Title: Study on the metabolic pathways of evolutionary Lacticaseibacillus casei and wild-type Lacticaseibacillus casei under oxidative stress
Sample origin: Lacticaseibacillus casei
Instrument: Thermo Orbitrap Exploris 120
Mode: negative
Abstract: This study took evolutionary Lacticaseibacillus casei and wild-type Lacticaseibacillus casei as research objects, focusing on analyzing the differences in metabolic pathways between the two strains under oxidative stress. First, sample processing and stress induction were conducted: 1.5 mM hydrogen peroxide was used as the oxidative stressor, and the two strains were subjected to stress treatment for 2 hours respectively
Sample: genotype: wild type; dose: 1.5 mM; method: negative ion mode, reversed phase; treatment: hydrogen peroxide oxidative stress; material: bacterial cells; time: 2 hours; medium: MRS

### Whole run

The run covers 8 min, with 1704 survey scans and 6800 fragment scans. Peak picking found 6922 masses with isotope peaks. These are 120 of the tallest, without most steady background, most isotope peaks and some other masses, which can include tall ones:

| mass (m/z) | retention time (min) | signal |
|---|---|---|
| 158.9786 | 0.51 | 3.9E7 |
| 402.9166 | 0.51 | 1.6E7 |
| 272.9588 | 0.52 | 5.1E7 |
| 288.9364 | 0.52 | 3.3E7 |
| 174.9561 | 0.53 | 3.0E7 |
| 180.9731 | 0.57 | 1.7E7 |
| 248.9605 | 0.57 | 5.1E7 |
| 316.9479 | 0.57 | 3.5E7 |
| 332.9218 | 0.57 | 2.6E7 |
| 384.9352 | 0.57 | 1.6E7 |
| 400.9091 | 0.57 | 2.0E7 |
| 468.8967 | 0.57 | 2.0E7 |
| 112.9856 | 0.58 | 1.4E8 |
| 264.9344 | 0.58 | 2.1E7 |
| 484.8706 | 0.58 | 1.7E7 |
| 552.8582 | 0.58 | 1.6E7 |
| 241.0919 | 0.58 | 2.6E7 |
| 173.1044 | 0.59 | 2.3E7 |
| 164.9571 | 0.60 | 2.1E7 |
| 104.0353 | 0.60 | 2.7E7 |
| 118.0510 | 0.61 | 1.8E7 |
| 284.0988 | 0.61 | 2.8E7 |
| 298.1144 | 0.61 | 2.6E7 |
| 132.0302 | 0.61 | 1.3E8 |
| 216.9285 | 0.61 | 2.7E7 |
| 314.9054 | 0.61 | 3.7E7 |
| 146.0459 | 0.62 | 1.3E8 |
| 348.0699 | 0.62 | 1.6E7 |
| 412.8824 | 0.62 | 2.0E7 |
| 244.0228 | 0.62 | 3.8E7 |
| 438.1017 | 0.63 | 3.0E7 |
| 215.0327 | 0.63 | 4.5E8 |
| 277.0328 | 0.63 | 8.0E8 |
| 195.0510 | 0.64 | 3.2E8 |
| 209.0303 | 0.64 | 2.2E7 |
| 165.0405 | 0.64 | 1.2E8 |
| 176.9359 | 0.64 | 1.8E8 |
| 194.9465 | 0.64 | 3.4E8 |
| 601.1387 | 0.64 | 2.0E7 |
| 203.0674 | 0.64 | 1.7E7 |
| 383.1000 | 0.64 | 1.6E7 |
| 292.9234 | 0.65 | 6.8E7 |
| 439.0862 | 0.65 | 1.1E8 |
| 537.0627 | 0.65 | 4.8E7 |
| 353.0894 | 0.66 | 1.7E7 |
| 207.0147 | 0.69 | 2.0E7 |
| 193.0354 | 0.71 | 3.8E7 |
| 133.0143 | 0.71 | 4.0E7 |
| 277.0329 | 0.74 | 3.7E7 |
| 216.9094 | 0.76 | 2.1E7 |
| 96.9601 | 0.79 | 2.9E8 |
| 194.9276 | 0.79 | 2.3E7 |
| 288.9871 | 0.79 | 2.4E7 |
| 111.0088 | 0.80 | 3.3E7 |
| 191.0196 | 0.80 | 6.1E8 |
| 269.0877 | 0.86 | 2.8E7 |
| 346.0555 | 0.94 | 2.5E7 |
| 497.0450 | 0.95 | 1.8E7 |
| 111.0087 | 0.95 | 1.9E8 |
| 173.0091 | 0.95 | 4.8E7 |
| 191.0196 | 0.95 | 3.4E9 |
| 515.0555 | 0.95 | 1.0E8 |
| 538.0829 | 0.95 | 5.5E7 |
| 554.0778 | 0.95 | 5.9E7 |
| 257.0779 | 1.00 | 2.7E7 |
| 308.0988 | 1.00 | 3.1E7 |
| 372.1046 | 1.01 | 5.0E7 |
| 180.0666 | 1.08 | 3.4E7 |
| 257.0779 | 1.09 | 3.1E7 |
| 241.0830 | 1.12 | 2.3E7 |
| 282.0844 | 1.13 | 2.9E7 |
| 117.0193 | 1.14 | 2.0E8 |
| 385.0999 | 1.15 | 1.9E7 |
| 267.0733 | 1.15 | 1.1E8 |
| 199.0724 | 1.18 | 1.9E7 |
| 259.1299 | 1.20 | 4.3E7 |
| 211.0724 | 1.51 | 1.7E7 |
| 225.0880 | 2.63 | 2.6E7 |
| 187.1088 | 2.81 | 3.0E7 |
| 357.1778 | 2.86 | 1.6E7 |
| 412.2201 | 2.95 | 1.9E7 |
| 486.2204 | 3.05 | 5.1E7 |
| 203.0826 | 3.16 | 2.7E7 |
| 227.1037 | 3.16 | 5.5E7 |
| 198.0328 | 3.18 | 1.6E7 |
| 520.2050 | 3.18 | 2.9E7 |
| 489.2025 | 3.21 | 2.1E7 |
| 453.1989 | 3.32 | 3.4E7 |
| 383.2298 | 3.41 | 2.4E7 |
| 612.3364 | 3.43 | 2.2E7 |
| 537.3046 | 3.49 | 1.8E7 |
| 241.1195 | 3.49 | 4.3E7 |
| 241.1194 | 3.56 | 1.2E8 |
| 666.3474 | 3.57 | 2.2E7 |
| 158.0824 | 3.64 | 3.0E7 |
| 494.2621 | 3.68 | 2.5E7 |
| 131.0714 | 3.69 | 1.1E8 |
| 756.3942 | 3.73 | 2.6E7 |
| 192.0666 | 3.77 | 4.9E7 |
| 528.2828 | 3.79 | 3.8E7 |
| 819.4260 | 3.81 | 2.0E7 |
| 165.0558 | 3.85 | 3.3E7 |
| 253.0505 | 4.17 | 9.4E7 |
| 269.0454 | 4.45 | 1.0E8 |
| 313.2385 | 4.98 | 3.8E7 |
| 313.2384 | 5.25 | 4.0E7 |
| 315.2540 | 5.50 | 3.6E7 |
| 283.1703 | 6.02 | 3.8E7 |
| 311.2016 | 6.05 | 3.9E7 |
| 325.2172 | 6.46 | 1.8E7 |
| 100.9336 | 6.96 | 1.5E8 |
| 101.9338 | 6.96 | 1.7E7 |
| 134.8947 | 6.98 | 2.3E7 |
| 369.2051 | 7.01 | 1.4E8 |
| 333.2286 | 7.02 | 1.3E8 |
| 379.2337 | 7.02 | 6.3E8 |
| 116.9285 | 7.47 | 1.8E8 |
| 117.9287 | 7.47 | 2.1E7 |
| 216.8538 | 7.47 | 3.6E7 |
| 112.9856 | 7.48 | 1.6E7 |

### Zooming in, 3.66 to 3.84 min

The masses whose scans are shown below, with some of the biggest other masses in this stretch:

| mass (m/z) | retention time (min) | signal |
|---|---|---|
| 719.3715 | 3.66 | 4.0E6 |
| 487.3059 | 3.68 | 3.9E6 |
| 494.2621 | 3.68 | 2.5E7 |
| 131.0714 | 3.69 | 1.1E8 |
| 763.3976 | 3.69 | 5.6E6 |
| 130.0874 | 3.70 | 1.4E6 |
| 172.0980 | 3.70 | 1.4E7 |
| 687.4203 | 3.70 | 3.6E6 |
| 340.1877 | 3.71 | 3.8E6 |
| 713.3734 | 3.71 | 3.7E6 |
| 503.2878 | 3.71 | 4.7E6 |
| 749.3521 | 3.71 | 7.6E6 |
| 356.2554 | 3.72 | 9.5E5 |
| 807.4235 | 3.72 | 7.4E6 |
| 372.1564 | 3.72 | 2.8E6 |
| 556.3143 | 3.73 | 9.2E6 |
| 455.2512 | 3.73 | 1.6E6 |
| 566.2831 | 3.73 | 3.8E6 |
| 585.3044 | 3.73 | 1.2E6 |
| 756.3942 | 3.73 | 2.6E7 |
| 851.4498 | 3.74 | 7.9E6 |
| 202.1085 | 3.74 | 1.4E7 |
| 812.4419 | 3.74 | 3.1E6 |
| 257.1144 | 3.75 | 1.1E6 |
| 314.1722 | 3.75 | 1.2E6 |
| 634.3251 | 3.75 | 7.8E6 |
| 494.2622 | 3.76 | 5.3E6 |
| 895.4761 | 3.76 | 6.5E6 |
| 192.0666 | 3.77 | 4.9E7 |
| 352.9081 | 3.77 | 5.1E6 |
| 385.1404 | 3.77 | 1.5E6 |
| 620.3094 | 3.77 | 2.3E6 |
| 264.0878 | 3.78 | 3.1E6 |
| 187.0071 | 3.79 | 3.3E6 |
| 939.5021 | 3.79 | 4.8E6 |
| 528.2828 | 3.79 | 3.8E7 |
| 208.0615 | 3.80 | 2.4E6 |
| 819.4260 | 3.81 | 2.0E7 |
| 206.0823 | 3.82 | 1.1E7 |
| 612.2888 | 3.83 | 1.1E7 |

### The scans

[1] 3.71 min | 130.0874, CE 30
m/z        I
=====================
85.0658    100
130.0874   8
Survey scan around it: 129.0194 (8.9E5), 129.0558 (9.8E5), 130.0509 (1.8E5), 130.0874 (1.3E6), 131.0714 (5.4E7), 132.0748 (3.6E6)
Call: Ion C6H12NO2-, likely [M-H]- of C6H13NO2; structure open.
Annotated peaks: 85.0658 = C5H9O- (CH3NO lost); 130.0874 = precursor
Structure candidates for C6H13NO2 [M-H]-, most likely first: 2-hydroxy-3-methylpentanamide, CCC(C)C(O)C(N)=O, p=0.12; 2-hydroxy-4-methylpentanamide, CC(C)CC(O)C(N)=O, p=0.11; 2-hydroxyhexanamide, CCCCC(O)C(N)=O, p=0.04; 2-hydroxy-2,3-dimethylbutanamide, CC(C)C(C)(O)C(N)=O, p=0.04; other, p=0.69

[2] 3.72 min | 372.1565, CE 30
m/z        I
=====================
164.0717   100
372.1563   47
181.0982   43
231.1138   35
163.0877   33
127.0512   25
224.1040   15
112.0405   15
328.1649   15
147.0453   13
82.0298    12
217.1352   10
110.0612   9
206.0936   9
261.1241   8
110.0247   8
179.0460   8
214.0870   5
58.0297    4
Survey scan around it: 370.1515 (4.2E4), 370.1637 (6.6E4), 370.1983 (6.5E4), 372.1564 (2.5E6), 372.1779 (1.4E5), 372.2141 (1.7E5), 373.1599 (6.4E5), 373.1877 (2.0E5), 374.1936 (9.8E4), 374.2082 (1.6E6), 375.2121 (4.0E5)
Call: Ion C19H22N3O5-, likely [M-H]- of C19H23N3O5; structure open.
Annotated peaks: 58.0297 = C2H4NO-; 82.0298 = C4H4NO-; 110.0247 = C5H4NO2-; 110.0612 = C6H8NO-; 112.0405 = C5H6NO2-; 127.0512 = C5H7N2O2-; 147.0453 = C9H7O2-; 163.0877 = C9H11N2O-; 164.0717 = C9H10NO2-; 179.0460 = C8H7N2O3- (C11H15NO2 lost); 181.0982 = C9H13N2O2- (C10H9NO3 lost); 206.0936 = C10H12N3O2- (C9H10O3 lost); 214.0870 = C13H12NO2- (C6H10N2O3 lost); 217.1352 = C13H17N2O- (C6H5NO4 lost); 224.1040 = C10H14N3O3- (C9H8O2 lost); 231.1138 = C13H15N2O2- (C6H7NO3 lost); 261.1241 = C14H17N2O3- (C5H5NO2 lost); 372.1563 = precursor
Structure candidates for C19H23N3O5 [M-H]-, most likely first: O=C1CCC(C(=O)N2CCCC2C(=O)NC(Cc2ccccc2)C(=O)O)N1 (in silico), p=0.21; other, p=0.79

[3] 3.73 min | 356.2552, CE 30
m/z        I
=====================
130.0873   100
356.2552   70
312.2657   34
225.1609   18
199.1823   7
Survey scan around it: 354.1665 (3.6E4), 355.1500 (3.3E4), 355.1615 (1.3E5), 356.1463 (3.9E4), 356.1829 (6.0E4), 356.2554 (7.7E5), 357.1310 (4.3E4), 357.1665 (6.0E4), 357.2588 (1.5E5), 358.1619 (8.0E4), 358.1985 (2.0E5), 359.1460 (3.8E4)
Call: Ion C18H34N3O4-, likely [M-H]- of C18H35N3O4; structure open.
Annotated peaks: 130.0873 = C6H12NO2-; 199.1823 = C11H23N2O- (C7H11NO3 lost); 225.1609 = C12H21N2O2- (C6H13NO2 lost); 312.2657 = C17H34N3O2- (CO2 lost); 356.2552 = precursor

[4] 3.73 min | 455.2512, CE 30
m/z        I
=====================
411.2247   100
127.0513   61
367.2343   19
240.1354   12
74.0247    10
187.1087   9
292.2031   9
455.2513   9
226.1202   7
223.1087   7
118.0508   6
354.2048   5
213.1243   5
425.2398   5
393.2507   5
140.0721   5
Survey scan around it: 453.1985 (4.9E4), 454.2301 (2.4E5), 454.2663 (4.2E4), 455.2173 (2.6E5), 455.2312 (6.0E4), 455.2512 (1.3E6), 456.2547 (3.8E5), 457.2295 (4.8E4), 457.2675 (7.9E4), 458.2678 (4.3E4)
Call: Ion C21H35N4O7-, likely [M-H]- of C21H36N4O7; structure open. Likely class: Polypeptides.
Annotated peaks: 74.0247 = C2H4NO2-; 118.0508 = C4H8NO3-; 127.0513 = C5H7N2O2-; 140.0721 = C7H10NO2-; 187.1087 = C8H15N2O3-; 213.1243 = C10H17N2O3-; 223.1087 = C11H15N2O3-; 226.1202 = C10H16N3O3-; 240.1354 = C11H18N3O3-; 292.2031 = C16H26N3O2- (C5H9NO5 lost); 367.2343 = C18H31N4O4- (C3H4O3 lost); 393.2507 = C20H33N4O4- (CH2O3 lost); 411.2247 = C19H31N4O6- (C2H4O lost); 425.2398 = C20H33N4O6- (CH2O lost); 455.2513 = precursor

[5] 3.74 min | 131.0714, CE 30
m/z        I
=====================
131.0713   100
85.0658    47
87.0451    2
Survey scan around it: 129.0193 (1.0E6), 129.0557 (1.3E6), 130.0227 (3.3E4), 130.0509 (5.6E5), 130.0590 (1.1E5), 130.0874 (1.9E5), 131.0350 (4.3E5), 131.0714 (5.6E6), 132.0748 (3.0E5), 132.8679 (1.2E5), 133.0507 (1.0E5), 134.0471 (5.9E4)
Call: The ion is C6H11O3-.
Annotated peaks: 85.0658 = C5H9O- (CH2O2 lost); 87.0451 = C4H7O2- (C2H4O lost); 131.0713 = precursor

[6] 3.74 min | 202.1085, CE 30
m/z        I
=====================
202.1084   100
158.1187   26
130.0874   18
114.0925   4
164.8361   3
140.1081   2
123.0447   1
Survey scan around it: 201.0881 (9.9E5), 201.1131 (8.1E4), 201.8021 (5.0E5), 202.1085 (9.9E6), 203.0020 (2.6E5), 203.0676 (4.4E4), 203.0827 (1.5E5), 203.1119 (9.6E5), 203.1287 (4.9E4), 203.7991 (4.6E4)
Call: Ion C9H16NO4-, likely [M-H]- of C9H17NO4; structure open. Likely class: Carboxylic acids and derivatives.
Annotated peaks: 114.0925 = C6H12NO- (C3H4O3 lost); 123.0447 = C7H7O2-; 130.0874 = C6H12NO2- (C3H4O2 lost); 140.1081 = C8H14NO- (CH2O3 lost); 158.1187 = C8H16NO2- (CO2 lost); 202.1084 = precursor
Structure candidates for C9H17NO4 [M-H]-, most likely first: N-Lactoyl-leucine (N-Lac-Leu), CC(C)CC(NC(=O)C(C)O)C(=O)O, p=0.24; N-Lactoyl-isoleucine (N-Lac-Ile), CCC(C)C(NC(=O)C(C)O)C(=O)O (in silico), p=0.04; other, p=0.72

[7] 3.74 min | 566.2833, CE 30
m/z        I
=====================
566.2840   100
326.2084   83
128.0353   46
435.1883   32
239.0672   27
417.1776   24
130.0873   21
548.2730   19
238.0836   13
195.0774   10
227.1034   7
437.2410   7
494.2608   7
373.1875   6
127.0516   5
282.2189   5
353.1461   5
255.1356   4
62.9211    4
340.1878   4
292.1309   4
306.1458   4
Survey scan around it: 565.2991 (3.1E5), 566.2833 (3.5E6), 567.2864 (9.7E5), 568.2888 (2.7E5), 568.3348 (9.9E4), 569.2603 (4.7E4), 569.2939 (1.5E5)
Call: Ion C26H40N5O9-, likely [M-H]- of C26H41N5O9; structure open. Likely class: Polypeptides.
Annotated peaks: 127.0516 = C5H7N2O2-; 128.0353 = C5H6NO3-; 130.0873 = C6H12NO2-; 195.0774 = C9H11N2O3-; 227.1034 = C10H15N2O4-; 238.0836 = C10H12N3O4-; 239.0672 = C10H11N2O5-; 255.1356 = C12H19N2O4-; 282.2189 = C15H28N3O2-; 292.1309 = C14H18N3O4-; 306.1458 = C15H20N3O4-; 326.2084 = C16H28N3O4-; 340.1878 = C16H26N3O5-; 353.1461 = C15H21N4O6-; 417.1776 = C20H25N4O6- (C6H15NO3 lost); 435.1883 = C20H27N4O7- (C6H13NO2 lost); 437.2410 = C21H33N4O6- (C5H7NO3 lost); 494.2608 = C23H36N5O7- (C3H4O2 lost); 548.2730 = C26H38N5O8- (H2O lost); 566.2840 = precursor

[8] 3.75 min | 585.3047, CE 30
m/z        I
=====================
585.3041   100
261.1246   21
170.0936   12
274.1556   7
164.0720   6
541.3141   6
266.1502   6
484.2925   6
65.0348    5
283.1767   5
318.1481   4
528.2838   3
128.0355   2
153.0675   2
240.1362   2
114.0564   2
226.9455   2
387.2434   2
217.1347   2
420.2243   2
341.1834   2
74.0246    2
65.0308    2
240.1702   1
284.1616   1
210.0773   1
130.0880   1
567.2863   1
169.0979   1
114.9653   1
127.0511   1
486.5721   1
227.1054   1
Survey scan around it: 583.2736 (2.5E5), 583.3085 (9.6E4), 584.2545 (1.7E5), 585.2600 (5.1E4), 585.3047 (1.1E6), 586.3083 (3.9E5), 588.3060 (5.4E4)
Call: Ion C29H41N6O7-, likely [M-H]- of C29H42N6O7; structure open. Likely class: Polypeptides.
Annotated peaks: 74.0246 = C2H4NO2-; 114.0564 = C5H8NO2-; 127.0511 = C5H7N2O2-; 128.0355 = C5H6NO3-; 130.0880 = C6H12NO2-; 153.0675 = C7H9N2O2-; 164.0720 = C9H10NO2-; 169.0979 = C8H13N2O2-; 170.0936 = C7H12N3O2-; 210.0773 = C10H12NO4-; 217.1347 = C13H17N2O-; 227.1054 = C11H11N6-; 240.1362 = C11H18N3O3-; 261.1246 = C14H17N2O3-; 266.1502 = C13H20N3O3-; 274.1556 = C15H20N3O2-; 284.1616 = C13H22N3O4-; 341.1834 = C15H25N4O5-; 387.2434 = C26H31N2O- (C3H10N4O6 lost); 420.2243 = C20H30N5O5- (C9H11NO2 lost); 484.2925 = C26H38N5O4- (C3H3NO3 lost); 528.2838 = C27H38N5O6- (C2H3NO lost); 541.3141 = C28H41N6O5- (CO2 lost); 585.3041 = precursor
Structure candidates for C29H42N6O7 [M-H]-, most likely first: CC(C)CC(NC(=O)C1CCCN1C(=O)CN)C(=O)NCC(=O)N1CCCC1C(=O)NC(Cc1ccccc1)C(=O)O (in silico), p=0.07; CCC(C)C(NC(=O)C1CCCN1C(=O)CN)C(=O)NCC(=O)N1CCCC1C(=O)NC(Cc1ccccc1)C(=O)O (in silico), p=0.05; other, p=0.88

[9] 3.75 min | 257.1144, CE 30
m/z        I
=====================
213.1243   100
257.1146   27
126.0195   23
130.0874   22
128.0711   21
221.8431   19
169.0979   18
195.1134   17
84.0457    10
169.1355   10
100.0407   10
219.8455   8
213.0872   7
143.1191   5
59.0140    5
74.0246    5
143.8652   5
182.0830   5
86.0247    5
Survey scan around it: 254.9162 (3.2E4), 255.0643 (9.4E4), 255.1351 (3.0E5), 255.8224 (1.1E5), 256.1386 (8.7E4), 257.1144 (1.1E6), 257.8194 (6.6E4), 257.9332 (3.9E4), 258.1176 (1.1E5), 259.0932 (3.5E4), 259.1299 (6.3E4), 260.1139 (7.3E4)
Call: The ion is C11H17N2O5-. Likely class: Carboxylic acids and derivatives.
Annotated peaks: 59.0140 = C2H3O2- (C9H14N2O3 lost); 74.0246 = C2H4NO2- (C9H13NO3 lost); 84.0457 = C4H6NO- (C7H11NO4 lost); 86.0247 = C3H4NO2- (C8H13NO3 lost); 100.0407 = C4H6NO2- (C7H11NO3 lost); 126.0195 = C5H4NO3- (C6H13NO2 lost); 128.0711 = C6H10NO2- (C5H7NO3 lost); 130.0874 = C6H12NO2- (C5H5NO3 lost); 143.1191 = C7H15N2O- (C4H2O4 lost); 169.0979 = C8H13N2O2- (C3H4O3 lost); 169.1355 = C9H17N2O- (C2O4 lost); 182.0830 = C9H12NO3- (C2H5NO2 lost); 195.1134 = C10H15N2O2- (CH2O3 lost); 213.0872 = C9H13N2O4- (C2H4O lost); 213.1243 = C10H17N2O3- (CO2 lost); 257.1146 = precursor

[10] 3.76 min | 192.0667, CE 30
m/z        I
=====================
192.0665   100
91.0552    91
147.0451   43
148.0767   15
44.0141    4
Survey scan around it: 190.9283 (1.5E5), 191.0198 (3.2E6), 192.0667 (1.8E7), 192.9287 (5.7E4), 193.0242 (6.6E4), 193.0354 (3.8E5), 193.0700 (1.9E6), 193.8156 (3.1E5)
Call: The ion is C10H10NO3-.
Annotated peaks: 44.0141 = CH2NO- (C9H8O2 lost); 91.0552 = C7H7- (C3H3NO3 lost); 147.0451 = C9H7O2- (CH3NO lost); 148.0767 = C9H10NO- (CO2 lost); 192.0665 = precursor

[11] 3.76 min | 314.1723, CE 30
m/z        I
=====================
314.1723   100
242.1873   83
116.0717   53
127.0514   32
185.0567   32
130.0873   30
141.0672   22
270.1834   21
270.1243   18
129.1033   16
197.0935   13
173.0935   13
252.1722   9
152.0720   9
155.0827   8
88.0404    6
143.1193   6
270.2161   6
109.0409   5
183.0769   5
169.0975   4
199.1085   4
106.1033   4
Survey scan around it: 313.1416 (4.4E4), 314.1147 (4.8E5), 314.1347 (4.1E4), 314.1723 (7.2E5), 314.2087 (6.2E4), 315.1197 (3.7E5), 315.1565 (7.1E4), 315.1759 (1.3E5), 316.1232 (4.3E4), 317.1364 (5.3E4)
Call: Ion C14H24N3O5-, likely [M-H]- of C14H25N3O5; structure open.
Annotated peaks: 88.0404 = C3H6NO2-; 109.0409 = C5H5N2O-; 116.0717 = C5H10NO2- (C9H14N2O3 lost); 127.0514 = C5H7N2O2- (C9H17NO3 lost); 129.1033 = C6H13N2O- (C8H11NO4 lost); 130.0873 = C6H12NO2- (C8H12N2O3 lost); 141.0672 = C6H9N2O2- (C8H15NO3 lost); 143.1193 = C7H15N2O- (C7H9NO4 lost); 152.0720 = C8H10NO2- (C6H14N2O3 lost); 155.0827 = C7H11N2O2- (C7H13NO3 lost); 169.0975 = C8H13N2O2- (C6H11NO3 lost); 173.0935 = C7H13N2O3- (C7H11NO2 lost); 183.0769 = C8H11N2O3- (C6H13NO2 lost); 185.0567 = C7H9N2O4- (C7H15NO lost); 197.0935 = C9H13N2O3- (C5H11NO2 lost); 199.1085 = C9H15N2O3- (C5H9NO2 lost); 242.1873 = C12H24N3O2- (C2O3 lost); 252.1722 = C13H22N3O2- (CH2O3 lost); 314.1723 = precursor

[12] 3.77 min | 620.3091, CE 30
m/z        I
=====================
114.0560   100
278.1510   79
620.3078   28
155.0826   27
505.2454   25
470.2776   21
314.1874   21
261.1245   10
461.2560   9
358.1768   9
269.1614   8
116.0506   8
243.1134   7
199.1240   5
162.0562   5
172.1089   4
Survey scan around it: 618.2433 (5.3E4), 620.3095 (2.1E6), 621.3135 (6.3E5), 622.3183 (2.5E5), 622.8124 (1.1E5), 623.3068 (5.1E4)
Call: Ion C33H42N5O7-, likely [M-H]- of C33H43N5O7; structure open.
Annotated peaks: 114.0560 = C5H8NO2-; 116.0506 = C8H6N-; 155.0826 = C7H11N2O2-; 162.0562 = C9H8NO2-; 172.1089 = C7H14N3O2-; 199.1240 = C13H15N2-; 243.1134 = C14H15N2O2-; 261.1245 = C14H17N2O3-; 278.1510 = C14H20N3O3-; 314.1874 = C18H24N3O2-; 358.1768 = C19H24N3O4-; 461.2560 = C27H33N4O3- (C6H9NO4 lost); 470.2776 = C25H36N5O4- (C8H6O3 lost); 505.2454 = C28H33N4O5- (C5H9NO2 lost); 620.3078 = precursor
Structure candidates for C33H43N5O7 [M-H]-, most likely first: CC(C)C(N)C(=O)NC(Cc1ccc(O)cc1)C(=O)N1CCCC1C(=O)NC(Cc1ccccc1)C(=O)N1CCCC1C(=O)O (in silico), p=0.17; CC(C)C(NC(=O)C(N)Cc1ccc(O)cc1)C(=O)N1CCCC1C(=O)NC(Cc1ccccc1)C(=O)N1CCCC1C(=O)O, p=0.06; other, p=0.77

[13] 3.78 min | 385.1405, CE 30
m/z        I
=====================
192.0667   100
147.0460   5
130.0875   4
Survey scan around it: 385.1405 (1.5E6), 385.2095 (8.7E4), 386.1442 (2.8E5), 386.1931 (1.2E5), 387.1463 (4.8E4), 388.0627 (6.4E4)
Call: The ion is C20H21N2O6-.
Annotated peaks: 130.0875 = C6H12NO2-; 147.0460 = C9H7O2-; 192.0667 = C10H10NO3- (C10H11NO3 lost)

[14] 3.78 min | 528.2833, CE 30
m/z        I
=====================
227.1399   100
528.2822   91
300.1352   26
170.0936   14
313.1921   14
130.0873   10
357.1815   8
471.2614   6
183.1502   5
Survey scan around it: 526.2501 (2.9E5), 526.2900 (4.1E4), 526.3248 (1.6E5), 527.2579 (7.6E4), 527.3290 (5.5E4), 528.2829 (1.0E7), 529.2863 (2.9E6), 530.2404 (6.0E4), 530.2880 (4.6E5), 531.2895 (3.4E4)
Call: The ion is C27H38N5O6-. Likely class: Polypeptides.
Annotated peaks: 130.0873 = C6H12NO2-; 170.0936 = C7H12N3O2-; 183.1502 = C10H19N2O-; 227.1399 = C11H19N2O3-; 300.1352 = C16H18N3O3-; 313.1921 = C19H25N2O2-; 357.1815 = C20H25N2O4- (C7H13N3O2 lost); 471.2614 = C25H35N4O5- (C2H3NO lost); 528.2822 = precursor

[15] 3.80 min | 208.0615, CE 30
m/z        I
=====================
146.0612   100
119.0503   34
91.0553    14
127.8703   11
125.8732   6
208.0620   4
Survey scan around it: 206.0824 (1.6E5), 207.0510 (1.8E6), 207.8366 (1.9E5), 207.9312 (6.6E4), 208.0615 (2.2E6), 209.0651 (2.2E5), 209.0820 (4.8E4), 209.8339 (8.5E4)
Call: Ion C10H10NO4-, likely [M-H]- of C10H11NO4; structure open.
Annotated peaks: 91.0553 = C7H7- (C3H3NO4 lost); 119.0503 = C8H7O- (C2H3NO3 lost); 146.0612 = C9H8NO- (CH2O3 lost); 208.0620 = precursor

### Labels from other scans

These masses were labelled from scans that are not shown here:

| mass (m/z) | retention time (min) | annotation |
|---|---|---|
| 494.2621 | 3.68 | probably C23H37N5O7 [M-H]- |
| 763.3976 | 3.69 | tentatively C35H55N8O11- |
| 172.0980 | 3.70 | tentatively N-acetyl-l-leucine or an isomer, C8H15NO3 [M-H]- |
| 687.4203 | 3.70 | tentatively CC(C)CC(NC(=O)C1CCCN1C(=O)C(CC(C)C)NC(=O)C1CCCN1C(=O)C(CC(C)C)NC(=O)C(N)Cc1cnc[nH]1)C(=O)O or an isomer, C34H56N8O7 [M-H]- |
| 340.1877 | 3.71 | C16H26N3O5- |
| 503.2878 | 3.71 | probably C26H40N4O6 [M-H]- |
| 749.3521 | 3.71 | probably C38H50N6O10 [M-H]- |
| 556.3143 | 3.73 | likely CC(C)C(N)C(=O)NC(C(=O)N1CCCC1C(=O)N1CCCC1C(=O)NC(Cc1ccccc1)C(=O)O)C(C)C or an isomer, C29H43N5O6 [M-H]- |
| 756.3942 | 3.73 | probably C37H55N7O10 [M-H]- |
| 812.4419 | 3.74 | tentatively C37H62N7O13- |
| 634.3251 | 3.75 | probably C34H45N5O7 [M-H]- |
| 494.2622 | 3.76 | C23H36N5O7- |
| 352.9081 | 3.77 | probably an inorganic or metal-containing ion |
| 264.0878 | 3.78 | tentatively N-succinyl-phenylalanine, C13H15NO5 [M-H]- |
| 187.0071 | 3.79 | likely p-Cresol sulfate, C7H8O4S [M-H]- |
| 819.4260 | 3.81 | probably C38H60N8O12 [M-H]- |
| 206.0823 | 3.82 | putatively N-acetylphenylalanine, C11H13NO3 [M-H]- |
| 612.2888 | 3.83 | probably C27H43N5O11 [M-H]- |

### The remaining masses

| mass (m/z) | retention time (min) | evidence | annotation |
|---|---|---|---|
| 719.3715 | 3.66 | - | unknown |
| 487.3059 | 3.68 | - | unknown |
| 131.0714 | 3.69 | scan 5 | C6H11O3- |
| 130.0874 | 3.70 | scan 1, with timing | C6H12NO2-, probably an in-source fragment of the molecule that gives 356.2554 (C18H35N3O4) |
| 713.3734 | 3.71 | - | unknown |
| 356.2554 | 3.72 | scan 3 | probably C18H35N3O4 [M-H]- |
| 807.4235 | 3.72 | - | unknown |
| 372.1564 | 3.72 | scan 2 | probably C19H23N3O5 [M-H]- |
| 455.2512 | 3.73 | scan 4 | probably C21H36N4O7 [M-H]- |
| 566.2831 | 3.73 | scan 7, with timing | probably [M+NO3]- of the molecule that gives 503.2878 (C26H40N4O6) |
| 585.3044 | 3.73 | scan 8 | probably C29H42N6O7 [M-H]- |
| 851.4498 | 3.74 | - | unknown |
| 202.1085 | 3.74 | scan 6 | probably C9H17NO4 [M-H]- |
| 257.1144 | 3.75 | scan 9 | C11H17N2O5- |
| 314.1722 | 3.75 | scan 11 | probably C14H25N3O5 [M-H]- |
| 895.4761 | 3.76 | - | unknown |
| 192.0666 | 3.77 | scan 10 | C10H10NO3- |
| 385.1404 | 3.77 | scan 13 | C20H21N2O6- |
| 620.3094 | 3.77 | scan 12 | probably C33H43N5O7 [M-H]- |
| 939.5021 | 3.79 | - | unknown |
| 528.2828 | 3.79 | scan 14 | C27H38N5O6- |
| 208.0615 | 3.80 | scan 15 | probably C10H11NO4 [M-H]- |

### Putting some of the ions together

- At 3.71 min, 2 masses probably come from one molecule, C26H40N4O6: 503.2878 [M-H]- and 566.2831 [M+NO3]-.
- At 3.72 min, 2 masses probably come from one molecule, C18H35N3O4: 356.2554 [M-H]- and 130.0874 fragment.